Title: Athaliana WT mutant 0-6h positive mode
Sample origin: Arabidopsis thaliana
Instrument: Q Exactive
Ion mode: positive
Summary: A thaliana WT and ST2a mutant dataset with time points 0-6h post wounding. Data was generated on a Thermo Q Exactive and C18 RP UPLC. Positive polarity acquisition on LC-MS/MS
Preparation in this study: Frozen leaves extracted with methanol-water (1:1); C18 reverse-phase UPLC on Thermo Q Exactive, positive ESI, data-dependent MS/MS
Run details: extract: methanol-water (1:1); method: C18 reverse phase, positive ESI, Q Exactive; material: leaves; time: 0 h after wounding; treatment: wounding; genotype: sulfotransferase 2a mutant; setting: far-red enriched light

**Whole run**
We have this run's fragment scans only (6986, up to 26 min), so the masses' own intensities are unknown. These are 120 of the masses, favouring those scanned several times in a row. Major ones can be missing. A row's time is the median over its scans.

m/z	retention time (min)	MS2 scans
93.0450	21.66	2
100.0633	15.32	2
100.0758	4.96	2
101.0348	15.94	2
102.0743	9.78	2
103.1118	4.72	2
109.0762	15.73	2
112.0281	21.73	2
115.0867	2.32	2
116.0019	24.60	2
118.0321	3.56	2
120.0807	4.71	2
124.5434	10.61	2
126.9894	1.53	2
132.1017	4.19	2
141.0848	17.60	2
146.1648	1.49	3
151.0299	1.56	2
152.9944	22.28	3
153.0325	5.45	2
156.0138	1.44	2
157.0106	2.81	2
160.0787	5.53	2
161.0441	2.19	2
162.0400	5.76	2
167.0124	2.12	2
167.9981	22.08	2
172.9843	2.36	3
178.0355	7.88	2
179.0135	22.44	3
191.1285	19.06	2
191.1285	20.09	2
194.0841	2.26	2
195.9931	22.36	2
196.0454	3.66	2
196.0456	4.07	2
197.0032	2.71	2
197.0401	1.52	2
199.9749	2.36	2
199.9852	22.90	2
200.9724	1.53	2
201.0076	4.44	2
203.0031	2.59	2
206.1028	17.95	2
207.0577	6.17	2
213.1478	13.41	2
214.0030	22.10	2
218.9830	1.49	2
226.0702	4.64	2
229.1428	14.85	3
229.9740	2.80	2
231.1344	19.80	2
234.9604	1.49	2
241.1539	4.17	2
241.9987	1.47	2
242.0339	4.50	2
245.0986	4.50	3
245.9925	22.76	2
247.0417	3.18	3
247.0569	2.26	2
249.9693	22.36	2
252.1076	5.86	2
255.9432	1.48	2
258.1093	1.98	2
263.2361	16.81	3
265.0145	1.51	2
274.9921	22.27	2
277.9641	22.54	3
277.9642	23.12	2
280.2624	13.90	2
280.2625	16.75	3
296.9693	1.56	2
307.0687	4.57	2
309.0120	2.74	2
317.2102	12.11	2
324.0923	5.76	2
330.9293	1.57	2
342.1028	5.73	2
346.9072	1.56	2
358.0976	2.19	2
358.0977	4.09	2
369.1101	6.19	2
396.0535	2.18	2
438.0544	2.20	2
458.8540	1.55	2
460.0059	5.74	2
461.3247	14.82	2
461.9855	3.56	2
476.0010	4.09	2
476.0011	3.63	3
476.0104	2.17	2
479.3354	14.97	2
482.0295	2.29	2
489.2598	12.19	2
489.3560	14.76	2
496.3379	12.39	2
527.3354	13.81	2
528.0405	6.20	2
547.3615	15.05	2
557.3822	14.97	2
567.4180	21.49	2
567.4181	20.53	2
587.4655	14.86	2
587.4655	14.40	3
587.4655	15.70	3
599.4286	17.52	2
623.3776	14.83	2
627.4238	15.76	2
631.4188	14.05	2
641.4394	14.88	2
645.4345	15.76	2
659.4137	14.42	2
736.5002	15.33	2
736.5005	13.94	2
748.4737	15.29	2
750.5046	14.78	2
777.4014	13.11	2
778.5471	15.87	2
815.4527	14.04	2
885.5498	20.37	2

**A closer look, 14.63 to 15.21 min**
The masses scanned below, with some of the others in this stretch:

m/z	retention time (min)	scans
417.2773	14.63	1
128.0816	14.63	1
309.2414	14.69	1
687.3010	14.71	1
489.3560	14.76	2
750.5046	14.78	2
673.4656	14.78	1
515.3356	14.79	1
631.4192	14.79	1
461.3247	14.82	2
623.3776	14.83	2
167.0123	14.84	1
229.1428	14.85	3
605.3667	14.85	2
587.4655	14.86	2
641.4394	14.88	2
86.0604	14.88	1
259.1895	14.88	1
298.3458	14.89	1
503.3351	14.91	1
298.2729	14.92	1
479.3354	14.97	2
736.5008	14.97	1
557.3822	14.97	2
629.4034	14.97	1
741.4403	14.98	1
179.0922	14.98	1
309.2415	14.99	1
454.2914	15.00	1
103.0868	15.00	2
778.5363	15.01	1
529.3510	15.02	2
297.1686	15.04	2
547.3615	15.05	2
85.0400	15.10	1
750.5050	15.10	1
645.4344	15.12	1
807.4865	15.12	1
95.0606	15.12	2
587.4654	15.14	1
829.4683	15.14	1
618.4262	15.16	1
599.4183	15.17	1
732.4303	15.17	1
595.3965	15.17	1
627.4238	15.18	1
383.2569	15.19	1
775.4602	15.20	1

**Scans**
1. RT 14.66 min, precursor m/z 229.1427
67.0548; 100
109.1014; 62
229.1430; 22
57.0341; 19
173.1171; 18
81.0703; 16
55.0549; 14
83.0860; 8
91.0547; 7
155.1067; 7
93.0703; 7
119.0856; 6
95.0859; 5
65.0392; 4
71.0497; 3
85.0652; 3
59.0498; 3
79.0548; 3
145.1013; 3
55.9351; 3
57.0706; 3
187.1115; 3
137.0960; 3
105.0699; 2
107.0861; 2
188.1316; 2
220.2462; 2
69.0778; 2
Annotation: C12H21O4+; most likely C12H20O4 as [M+H]+. No structure assigned. Confidence 0.94.
Assigned peaks:
- 229.1430 = C12H21O4+ precursor
- 173.1171 = C9H17O3+ loss of C3H4O
- 155.1067 = C9H15O2+ loss of C3H6O2
- 119.0856 = C9H11+
- 109.1014 = C8H13+
- 95.0859 = C7H11+
- 93.0703 = C7H9+
- 91.0547 = C7H7+
- 83.0860 = C6H11+
- 81.0703 = C6H9+
- 67.0548 = C5H7+
- 57.0341 = C3H5O+
- 55.0549 = C4H7+

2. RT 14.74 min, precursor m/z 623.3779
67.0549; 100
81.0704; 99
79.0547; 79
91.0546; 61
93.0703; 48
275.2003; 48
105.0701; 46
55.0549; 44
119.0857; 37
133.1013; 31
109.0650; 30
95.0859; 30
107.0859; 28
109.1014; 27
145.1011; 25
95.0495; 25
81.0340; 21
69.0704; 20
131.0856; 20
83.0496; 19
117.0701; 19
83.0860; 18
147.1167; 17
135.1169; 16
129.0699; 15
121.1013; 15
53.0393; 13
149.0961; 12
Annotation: Best ion formula, uncertain: C34H55O10+. Confidence 0.56.
Assigned peaks:
- 275.2003 = C18H27O2+
- 149.0961 = C10H13O+
- 147.1167 = C11H15+
- 145.1011 = C11H13+
- 135.1169 = C10H15+
- 133.1013 = C10H13+
- 131.0856 = C10H11+
- 129.0699 = C10H9+
- 121.1013 = C9H13+
- 119.0857 = C9H11+
- 117.0701 = C9H9+
- 109.1014 = C8H13+
- 109.0650 = C7H9O+
- 107.0859 = C8H11+
- 105.0701 = C8H9+
- 95.0859 = C7H11+
- 95.0495 = C6H7O+
- 93.0703 = C7H9+
- 91.0546 = C7H7+
- 83.0860 = C6H11+
- 83.0496 = C5H7O+
- 81.0704 = C6H9+
- 81.0340 = C5H5O+
- 79.0547 = C6H7+
- 69.0704 = C5H9+
- 67.0549 = C5H7+
- 55.0549 = C4H7+
- 53.0393 = C4H5+

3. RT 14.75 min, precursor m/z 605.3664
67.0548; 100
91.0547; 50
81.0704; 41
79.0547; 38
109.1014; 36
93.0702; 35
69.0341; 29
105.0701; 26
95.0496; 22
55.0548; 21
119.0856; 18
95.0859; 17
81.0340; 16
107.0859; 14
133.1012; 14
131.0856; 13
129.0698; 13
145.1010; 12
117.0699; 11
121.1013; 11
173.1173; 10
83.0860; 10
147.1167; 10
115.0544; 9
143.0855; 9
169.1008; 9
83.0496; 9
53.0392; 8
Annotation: Formula candidates: C34H53O9+, score 0.78. If C34H53O9+: fragment formulas: 173.1173 C9H17O3+, 169.1008 C13H13+, 147.1167 C11H15+, 145.1010 C11H13+, 143.0855 C11H11+, 133.1012 C10H13+, 131.0856 C10H11+, 129.0698 C10H9+, 121.1013 C9H13+, 119.0856 C9H11+, 117.0699 C9H9+, 115.0544 C9H7+, 109.1014 C8H13+, 107.0859 C8H11+, 105.0701 C8H9+, 95.0859 C7H11+, 95.0496 C6H7O+, 93.0702 C7H9+, 91.0547 C7H7+, 83.0860 C6H11+, 83.0496 C5H7O+, 81.0704 C6H9+, 81.0340 C5H5O+, 79.0547 C6H7+, 69.0341 C4H5O+, 67.0548 C5H7+, 55.0548 C4H7+, 53.0392 C4H5+.

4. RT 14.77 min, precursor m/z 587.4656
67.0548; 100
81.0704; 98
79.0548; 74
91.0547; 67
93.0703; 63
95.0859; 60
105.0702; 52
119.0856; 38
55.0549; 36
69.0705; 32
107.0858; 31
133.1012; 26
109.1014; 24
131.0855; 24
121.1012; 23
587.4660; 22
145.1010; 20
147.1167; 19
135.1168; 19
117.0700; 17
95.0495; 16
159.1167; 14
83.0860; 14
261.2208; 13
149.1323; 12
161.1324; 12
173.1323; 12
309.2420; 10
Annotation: Best ion formula, uncertain: C37H63O5+.
Assigned peaks:
- 587.4660 = C37H63O5+ precursor
- 309.2420 = C19H33O3+
- 173.1323 = C13H17+
- 161.1324 = C12H17+
- 159.1167 = C12H15+
- 149.1323 = C11H17+
- 147.1167 = C11H15+
- 145.1010 = C11H13+
- 135.1168 = C10H15+
- 133.1012 = C10H13+
- 131.0855 = C10H11+
- 121.1012 = C9H13+
- 119.0856 = C9H11+
- 117.0700 = C9H9+
- 109.1014 = C8H13+
- 107.0858 = C8H11+
- 105.0702 = C8H9+
- 95.0859 = C7H11+
- 95.0495 = C6H7O+
- 93.0703 = C7H9+
- 91.0547 = C7H7+
- 83.0860 = C6H11+
- 81.0704 = C6H9+
- 79.0548 = C6H7+
- 69.0705 = C5H9+
- 67.0548 = C5H7+
- 55.0549 = C4H7+

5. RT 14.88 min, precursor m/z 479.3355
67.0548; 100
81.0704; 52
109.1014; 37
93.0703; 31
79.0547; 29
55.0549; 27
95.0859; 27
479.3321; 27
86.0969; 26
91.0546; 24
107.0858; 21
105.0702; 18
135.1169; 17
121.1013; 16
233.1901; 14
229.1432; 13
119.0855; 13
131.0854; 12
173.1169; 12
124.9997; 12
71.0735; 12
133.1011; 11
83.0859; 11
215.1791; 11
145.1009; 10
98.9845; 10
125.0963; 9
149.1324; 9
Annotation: By mass alone: 149.1324 C11H17+, 145.1009 C11H13+, 135.1169 C10H15+, 133.1011 C10H13+, 131.0854 C10H11+, 125.0963 C8H13O+, 121.1013 C9H13+, 119.0855 C9H11+, 109.1014 C8H13+, 107.0858 C8H11+, 105.0702 C8H9+, 95.0859 C7H11+, 93.0703 C7H9+, 91.0546 C7H7+, 86.0969 C5H12N+, 83.0859 C6H11+, 81.0704 C6H9+, 79.0547 C6H7+, 67.0548 C5H7+, 55.0549 C4H7+. Often a marker: 91.0546 (benzyl or tropylium), 86.0969 (leucine or isoleucine immonium); isomers are possible.

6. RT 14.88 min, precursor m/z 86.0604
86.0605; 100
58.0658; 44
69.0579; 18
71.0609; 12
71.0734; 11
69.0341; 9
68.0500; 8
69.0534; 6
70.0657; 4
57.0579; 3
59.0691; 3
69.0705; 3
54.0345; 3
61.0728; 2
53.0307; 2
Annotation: C4H8NO+; most likely C4H7NO as [M+H]+. No structure assigned. Confidence 0.78.
Assigned peaks:
- 86.0605 = C4H8NO+ precursor
- 69.0341 = C4H5O+ loss of NH3
- 68.0500 = C4H6N+ loss of H2O
- 58.0658 = C3H8N+ loss of CO
- 54.0345 = C3H4N+ loss of CH4O

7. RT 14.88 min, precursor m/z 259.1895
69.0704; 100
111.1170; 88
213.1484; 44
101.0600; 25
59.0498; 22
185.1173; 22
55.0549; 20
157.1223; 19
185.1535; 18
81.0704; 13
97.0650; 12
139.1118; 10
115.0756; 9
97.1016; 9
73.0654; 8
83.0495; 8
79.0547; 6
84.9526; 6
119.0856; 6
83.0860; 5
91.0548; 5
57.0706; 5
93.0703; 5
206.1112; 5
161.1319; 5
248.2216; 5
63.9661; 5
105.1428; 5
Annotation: C14H27O4+; most likely C14H26O4 as [M+H]+. No structure assigned. Confidence 0.99. Class: Fatty Acyls.
Assigned peaks:
- 213.1484 = C12H21O3+ loss of C2H6O
- 185.1535 = C11H21O2+ loss of C3H6O2
- 185.1173 = C10H17O3+ loss of C4H10O
- 161.1319 = C12H17+
- 157.1223 = C9H17O2+
- 139.1118 = C9H15O+
- 119.0856 = C9H11+
- 115.0756 = C6H11O2+
- 111.1170 = C8H15+
- 101.0600 = C5H9O2+
- 97.1016 = C7H13+
- 97.0650 = C6H9O+
- 93.0703 = C7H9+
- 91.0548 = C7H7+
- 83.0860 = C6H11+
- 83.0495 = C5H7O+
- 81.0704 = C6H9+
- 79.0547 = C6H7+
- 73.0654 = C4H9O+
- 69.0704 = C5H9+
- 59.0498 = C3H7O+
- 57.0706 = C4H9+
- 55.0549 = C4H7+

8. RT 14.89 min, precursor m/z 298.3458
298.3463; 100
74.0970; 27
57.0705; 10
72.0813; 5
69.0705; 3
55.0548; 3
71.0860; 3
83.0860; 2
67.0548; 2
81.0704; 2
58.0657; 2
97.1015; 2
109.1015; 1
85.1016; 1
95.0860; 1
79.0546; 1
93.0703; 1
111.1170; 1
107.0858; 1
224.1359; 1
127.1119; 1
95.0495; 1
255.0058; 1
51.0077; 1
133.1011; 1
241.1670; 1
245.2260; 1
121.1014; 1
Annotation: The ion is C20H44N+. Confidence 1.00. Class: Organonitrogen compounds.
Assigned peaks:
- 298.3463 = C20H44N+ precursor
- 97.1015 = C7H13+
- 85.1016 = C6H13+
- 83.0860 = C6H11+
- 74.0970 = C4H12N+
- 72.0813 = C4H10N+
- 71.0860 = C5H11+
- 69.0705 = C5H9+
- 58.0657 = C3H8N+
- 57.0705 = C4H9+
- 55.0548 = C4H7+

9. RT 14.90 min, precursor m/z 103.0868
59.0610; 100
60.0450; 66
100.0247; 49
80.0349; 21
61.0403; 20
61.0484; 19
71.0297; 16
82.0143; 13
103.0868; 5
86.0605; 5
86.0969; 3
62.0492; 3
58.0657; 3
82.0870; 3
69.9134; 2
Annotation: C4H11N2O+; most likely C4H10N2O as [M+H]+. No structure assigned. Confidence 0.80.
Assigned peaks:
- 103.0868 = C4H11N2O+ precursor
- 86.0605 = C4H8NO+ loss of NH3
- 60.0450 = C2H6NO+ loss of C2H5N
- 59.0610 = C2H7N2+ loss of C2H4O
Candidates for C4H10N2O [M+H]+, with the chance of each:
- 3,5-dimethyl-1,2,4-oxadiazolidine, CC1NOC(C)N1: 18%
- 2,5-dimethyl-1,3,4-oxadiazolidine, CC1NNC(C)O1: 7%
- something else: 75%

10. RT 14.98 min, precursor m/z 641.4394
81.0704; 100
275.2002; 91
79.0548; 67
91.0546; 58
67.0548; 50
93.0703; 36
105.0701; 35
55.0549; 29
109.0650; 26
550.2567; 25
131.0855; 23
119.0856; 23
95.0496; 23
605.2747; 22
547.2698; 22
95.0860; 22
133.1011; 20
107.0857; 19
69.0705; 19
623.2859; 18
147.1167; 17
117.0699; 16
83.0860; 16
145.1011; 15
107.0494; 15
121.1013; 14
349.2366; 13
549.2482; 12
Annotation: C39H61O7+; most likely C39H60O7 as [M+H]+. No structure assigned. Confidence 0.71.
Assigned peaks:
- 275.2002 = C18H27O2+
- 147.1167 = C11H15+
- 145.1011 = C11H13+
- 133.1011 = C10H13+
- 131.0855 = C10H11+
- 121.1013 = C9H13+
- 119.0856 = C9H11+
- 117.0699 = C9H9+
- 109.0650 = C7H9O+
- 107.0857 = C8H11+
- 107.0494 = C7H7O+
- 105.0701 = C8H9+
- 95.0860 = C7H11+
- 95.0496 = C6H7O+
- 93.0703 = C7H9+
- 91.0546 = C7H7+
- 83.0860 = C6H11+
- 81.0704 = C6H9+
- 79.0548 = C6H7+
- 69.0705 = C5H9+
- 67.0548 = C5H7+
- 55.0549 = C4H7+
Candidates for C39H60O7 [M+H]+, with the chance of each:
- CCC=CCC1C(=O)C=CC1CCCCCCCC(=O)OCC(CO)OC(=O)CCCCCCCC1C=CC(=O)C1CC=CCC (in silico): 13%
- CCC=CCC1C(=O)C=CC1CCCCCCCC(=O)OCC(O)COC(=O)CCCCCCCC1C=CC(=O)C1CC=CCC (in silico): 4%
- something else: 83%

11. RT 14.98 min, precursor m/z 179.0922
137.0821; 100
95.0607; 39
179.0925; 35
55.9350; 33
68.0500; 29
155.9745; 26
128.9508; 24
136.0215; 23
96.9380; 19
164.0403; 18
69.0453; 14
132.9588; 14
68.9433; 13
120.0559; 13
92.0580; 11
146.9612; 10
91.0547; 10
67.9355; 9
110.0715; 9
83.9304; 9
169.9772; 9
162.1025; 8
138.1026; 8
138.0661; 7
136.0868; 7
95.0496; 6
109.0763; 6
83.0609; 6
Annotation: Best ion formula, uncertain: C8H11N4O+. Confidence 0.61.
Assigned peaks:
- 179.0925 = C8H11N4O+ precursor
- 138.0661 = C6H8N3O+ loss of C2H3N
- 137.0821 = C6H9N4+ loss of C2H2O
- 136.0868 = C7H10N3+ loss of HNCO
- 120.0559 = C6H6N3+ loss of C2H5NO
- 110.0715 = C5H8N3+ loss of C3H3NO
- 109.0763 = C6H9N2+ loss of C2H2N2O
- 95.0607 = C5H7N2+ loss of C3H4N2O
- 95.0496 = C6H7O+ loss of C2H4N4
- 83.0609 = C4H7N2+ loss of C4H4N2O
- 69.0453 = C3H5N2+
- 68.0500 = C4H6N+

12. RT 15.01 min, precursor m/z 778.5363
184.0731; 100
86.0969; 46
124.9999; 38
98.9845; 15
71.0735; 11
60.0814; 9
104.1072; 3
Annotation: Best ion formula, uncertain: C42H78NNaO8P+. Another ion of the same compound would help confirm this. Confidence 0.84.
Assigned peaks:
- 86.0969 = C5H12N+
- 60.0814 = C3H10N+

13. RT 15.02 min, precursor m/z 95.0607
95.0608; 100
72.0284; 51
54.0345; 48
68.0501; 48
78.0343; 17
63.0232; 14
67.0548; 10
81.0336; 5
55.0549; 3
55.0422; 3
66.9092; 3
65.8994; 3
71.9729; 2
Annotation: The ion is C5H7N2+. Confidence 1.00.
Assigned peaks:
- 95.0608 = C5H7N2+ precursor
- 78.0343 = C5H4N+ loss of NH3
- 68.0501 = C4H6N+ loss of HCN
- 55.0549 = C4H7+ loss of CN2
- 54.0345 = C3H4N+ loss of C2H3N

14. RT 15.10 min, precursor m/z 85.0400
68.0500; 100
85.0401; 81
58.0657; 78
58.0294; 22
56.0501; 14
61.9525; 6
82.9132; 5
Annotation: Precursor loses HCN to 58.0294. By mass alone: 58.0294 C2H4NO+.

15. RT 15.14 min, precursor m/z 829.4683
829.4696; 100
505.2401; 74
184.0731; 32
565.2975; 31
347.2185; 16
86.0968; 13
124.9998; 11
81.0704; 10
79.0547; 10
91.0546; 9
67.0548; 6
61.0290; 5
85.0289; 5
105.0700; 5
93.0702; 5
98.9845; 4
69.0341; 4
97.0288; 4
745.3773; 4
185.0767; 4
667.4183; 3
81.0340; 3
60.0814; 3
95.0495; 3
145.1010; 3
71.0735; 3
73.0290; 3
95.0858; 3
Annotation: By mass alone: 105.0700 C8H9+, 97.0288 C5H5O2+, 93.0702 C7H9+, 91.0546 C7H7+, 86.0968 C5H12N+, 85.0289 C4H5O2+, 81.0704 C6H9+, 79.0547 C6H7+, 69.0341 C4H5O+, 67.0548 C5H7+, 61.0290 C2H5O2+.

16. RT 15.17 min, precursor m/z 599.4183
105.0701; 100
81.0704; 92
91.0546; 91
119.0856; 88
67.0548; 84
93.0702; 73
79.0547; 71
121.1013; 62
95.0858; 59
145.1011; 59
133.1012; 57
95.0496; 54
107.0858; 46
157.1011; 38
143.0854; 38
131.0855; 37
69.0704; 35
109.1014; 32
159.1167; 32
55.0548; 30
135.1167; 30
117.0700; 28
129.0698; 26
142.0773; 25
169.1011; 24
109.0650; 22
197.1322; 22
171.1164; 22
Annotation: By mass alone: 169.1011 C13H13+, 159.1167 C12H15+, 157.1011 C12H13+, 145.1011 C11H13+, 143.0854 C11H11+, 135.1167 C10H15+, 133.1012 C10H13+, 131.0855 C10H11+, 129.0698 C10H9+, 121.1013 C9H13+, 119.0856 C9H11+, 117.0700 C9H9+, 109.1014 C8H13+, 109.0650 C7H9O+, 107.0858 C8H11+, 105.0701 C8H9+, 95.0858 C7H11+, 95.0496 C6H7O+, 93.0702 C7H9+, 91.0546 C7H7+, 81.0704 C6H9+, 79.0547 C6H7+, 69.0704 C5H9+, 67.0548 C5H7+, 55.0548 C4H7+. Often a marker: 91.0546 (benzyl or tropylium); isomers are possible. Formula candidates: C39H55N2O3+, score 0.24.

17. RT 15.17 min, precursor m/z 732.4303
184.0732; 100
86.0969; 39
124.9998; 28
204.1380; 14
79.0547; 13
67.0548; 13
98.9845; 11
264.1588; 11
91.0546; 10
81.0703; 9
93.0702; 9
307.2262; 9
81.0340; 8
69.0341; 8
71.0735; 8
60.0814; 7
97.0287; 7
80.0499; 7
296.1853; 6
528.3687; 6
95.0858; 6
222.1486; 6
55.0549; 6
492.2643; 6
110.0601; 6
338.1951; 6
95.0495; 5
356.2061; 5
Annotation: By mass alone: 110.0601 C6H8NO+, 97.0287 C5H5O2+, 95.0858 C7H11+, 93.0702 C7H9+, 91.0546 C7H7+, 86.0969 C5H12N+, 81.0703 C6H9+, 81.0340 C5H5O+, 80.0499 C5H6N+, 79.0547 C6H7+, 69.0341 C4H5O+, 67.0548 C5H7+, 60.0814 C3H10N+, 55.0549 C4H7+.

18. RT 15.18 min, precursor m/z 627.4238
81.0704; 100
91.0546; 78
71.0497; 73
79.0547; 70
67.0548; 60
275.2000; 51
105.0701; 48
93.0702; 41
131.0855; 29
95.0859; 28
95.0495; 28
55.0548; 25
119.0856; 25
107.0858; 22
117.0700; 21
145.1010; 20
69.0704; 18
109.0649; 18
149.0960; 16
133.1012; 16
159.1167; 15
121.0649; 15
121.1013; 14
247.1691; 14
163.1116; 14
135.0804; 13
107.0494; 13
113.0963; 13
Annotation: Best ion formula, uncertain: C38H59O7+. Another ion of the same compound would help confirm this. Confidence 0.89.
Assigned peaks:
- 247.1691 = C16H23O2+
- 163.1116 = C11H15O+
- 159.1167 = C12H15+
- 149.0960 = C10H13O+
- 145.1010 = C11H13+
- 135.0804 = C9H11O+
- 133.1012 = C10H13+
- 131.0855 = C10H11+
- 121.1013 = C9H13+
- 121.0649 = C8H9O+
- 119.0856 = C9H11+
- 117.0700 = C9H9+
- 113.0963 = C7H13O+
- 109.0649 = C7H9O+
- 107.0858 = C8H11+
- 107.0494 = C7H7O+
- 105.0701 = C8H9+
- 95.0859 = C7H11+
- 95.0495 = C6H7O+
- 93.0702 = C7H9+
- 91.0546 = C7H7+
- 81.0704 = C6H9+
- 79.0547 = C6H7+
- 71.0497 = C4H7O+
- 69.0704 = C5H9+
- 67.0548 = C5H7+
- 55.0548 = C4H7+

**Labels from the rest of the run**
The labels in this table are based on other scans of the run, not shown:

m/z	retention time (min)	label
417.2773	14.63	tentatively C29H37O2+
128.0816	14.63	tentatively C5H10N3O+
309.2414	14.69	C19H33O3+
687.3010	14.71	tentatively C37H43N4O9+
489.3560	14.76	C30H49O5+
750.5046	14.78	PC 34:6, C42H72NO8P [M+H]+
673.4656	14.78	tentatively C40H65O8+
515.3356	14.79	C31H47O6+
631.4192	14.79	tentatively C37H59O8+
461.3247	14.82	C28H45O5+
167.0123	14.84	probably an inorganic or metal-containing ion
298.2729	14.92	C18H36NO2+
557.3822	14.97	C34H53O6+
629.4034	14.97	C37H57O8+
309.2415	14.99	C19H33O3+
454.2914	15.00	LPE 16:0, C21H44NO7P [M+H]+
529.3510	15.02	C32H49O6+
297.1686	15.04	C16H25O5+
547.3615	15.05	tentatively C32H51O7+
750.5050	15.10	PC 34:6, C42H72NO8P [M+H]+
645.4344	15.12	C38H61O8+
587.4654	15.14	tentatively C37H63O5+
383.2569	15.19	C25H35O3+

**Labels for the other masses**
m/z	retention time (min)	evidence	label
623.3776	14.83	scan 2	tentatively C34H55O10+
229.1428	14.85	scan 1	probably C12H20O4 [M+H]+
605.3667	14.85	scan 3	unknown
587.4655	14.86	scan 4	tentatively C37H63O5+
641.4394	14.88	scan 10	probably C39H60O7 [M+H]+
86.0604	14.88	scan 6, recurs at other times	probably C4H7NO [M+H]+ (perhaps background, or a peak's tail)
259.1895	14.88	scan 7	probably C14H26O4 [M+H]+
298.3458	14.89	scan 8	C20H44N+
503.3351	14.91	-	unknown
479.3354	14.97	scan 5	unknown
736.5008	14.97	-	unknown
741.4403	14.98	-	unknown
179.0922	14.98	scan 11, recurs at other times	tentatively C8H11N4O+ (perhaps background, or a peak's tail)
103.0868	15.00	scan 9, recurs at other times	probably C4H10N2O [M+H]+ (perhaps background, or a peak's tail)
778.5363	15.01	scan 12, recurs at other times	tentatively C42H78NNaO8P+ (perhaps background, or a peak's tail)
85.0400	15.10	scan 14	unknown
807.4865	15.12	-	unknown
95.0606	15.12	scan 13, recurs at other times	C5H7N2+ (perhaps background, or a peak's tail)
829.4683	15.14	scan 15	unknown
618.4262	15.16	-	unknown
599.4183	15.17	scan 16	unknown
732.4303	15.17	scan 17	unknown
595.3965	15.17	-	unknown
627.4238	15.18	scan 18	tentatively C38H59O7+
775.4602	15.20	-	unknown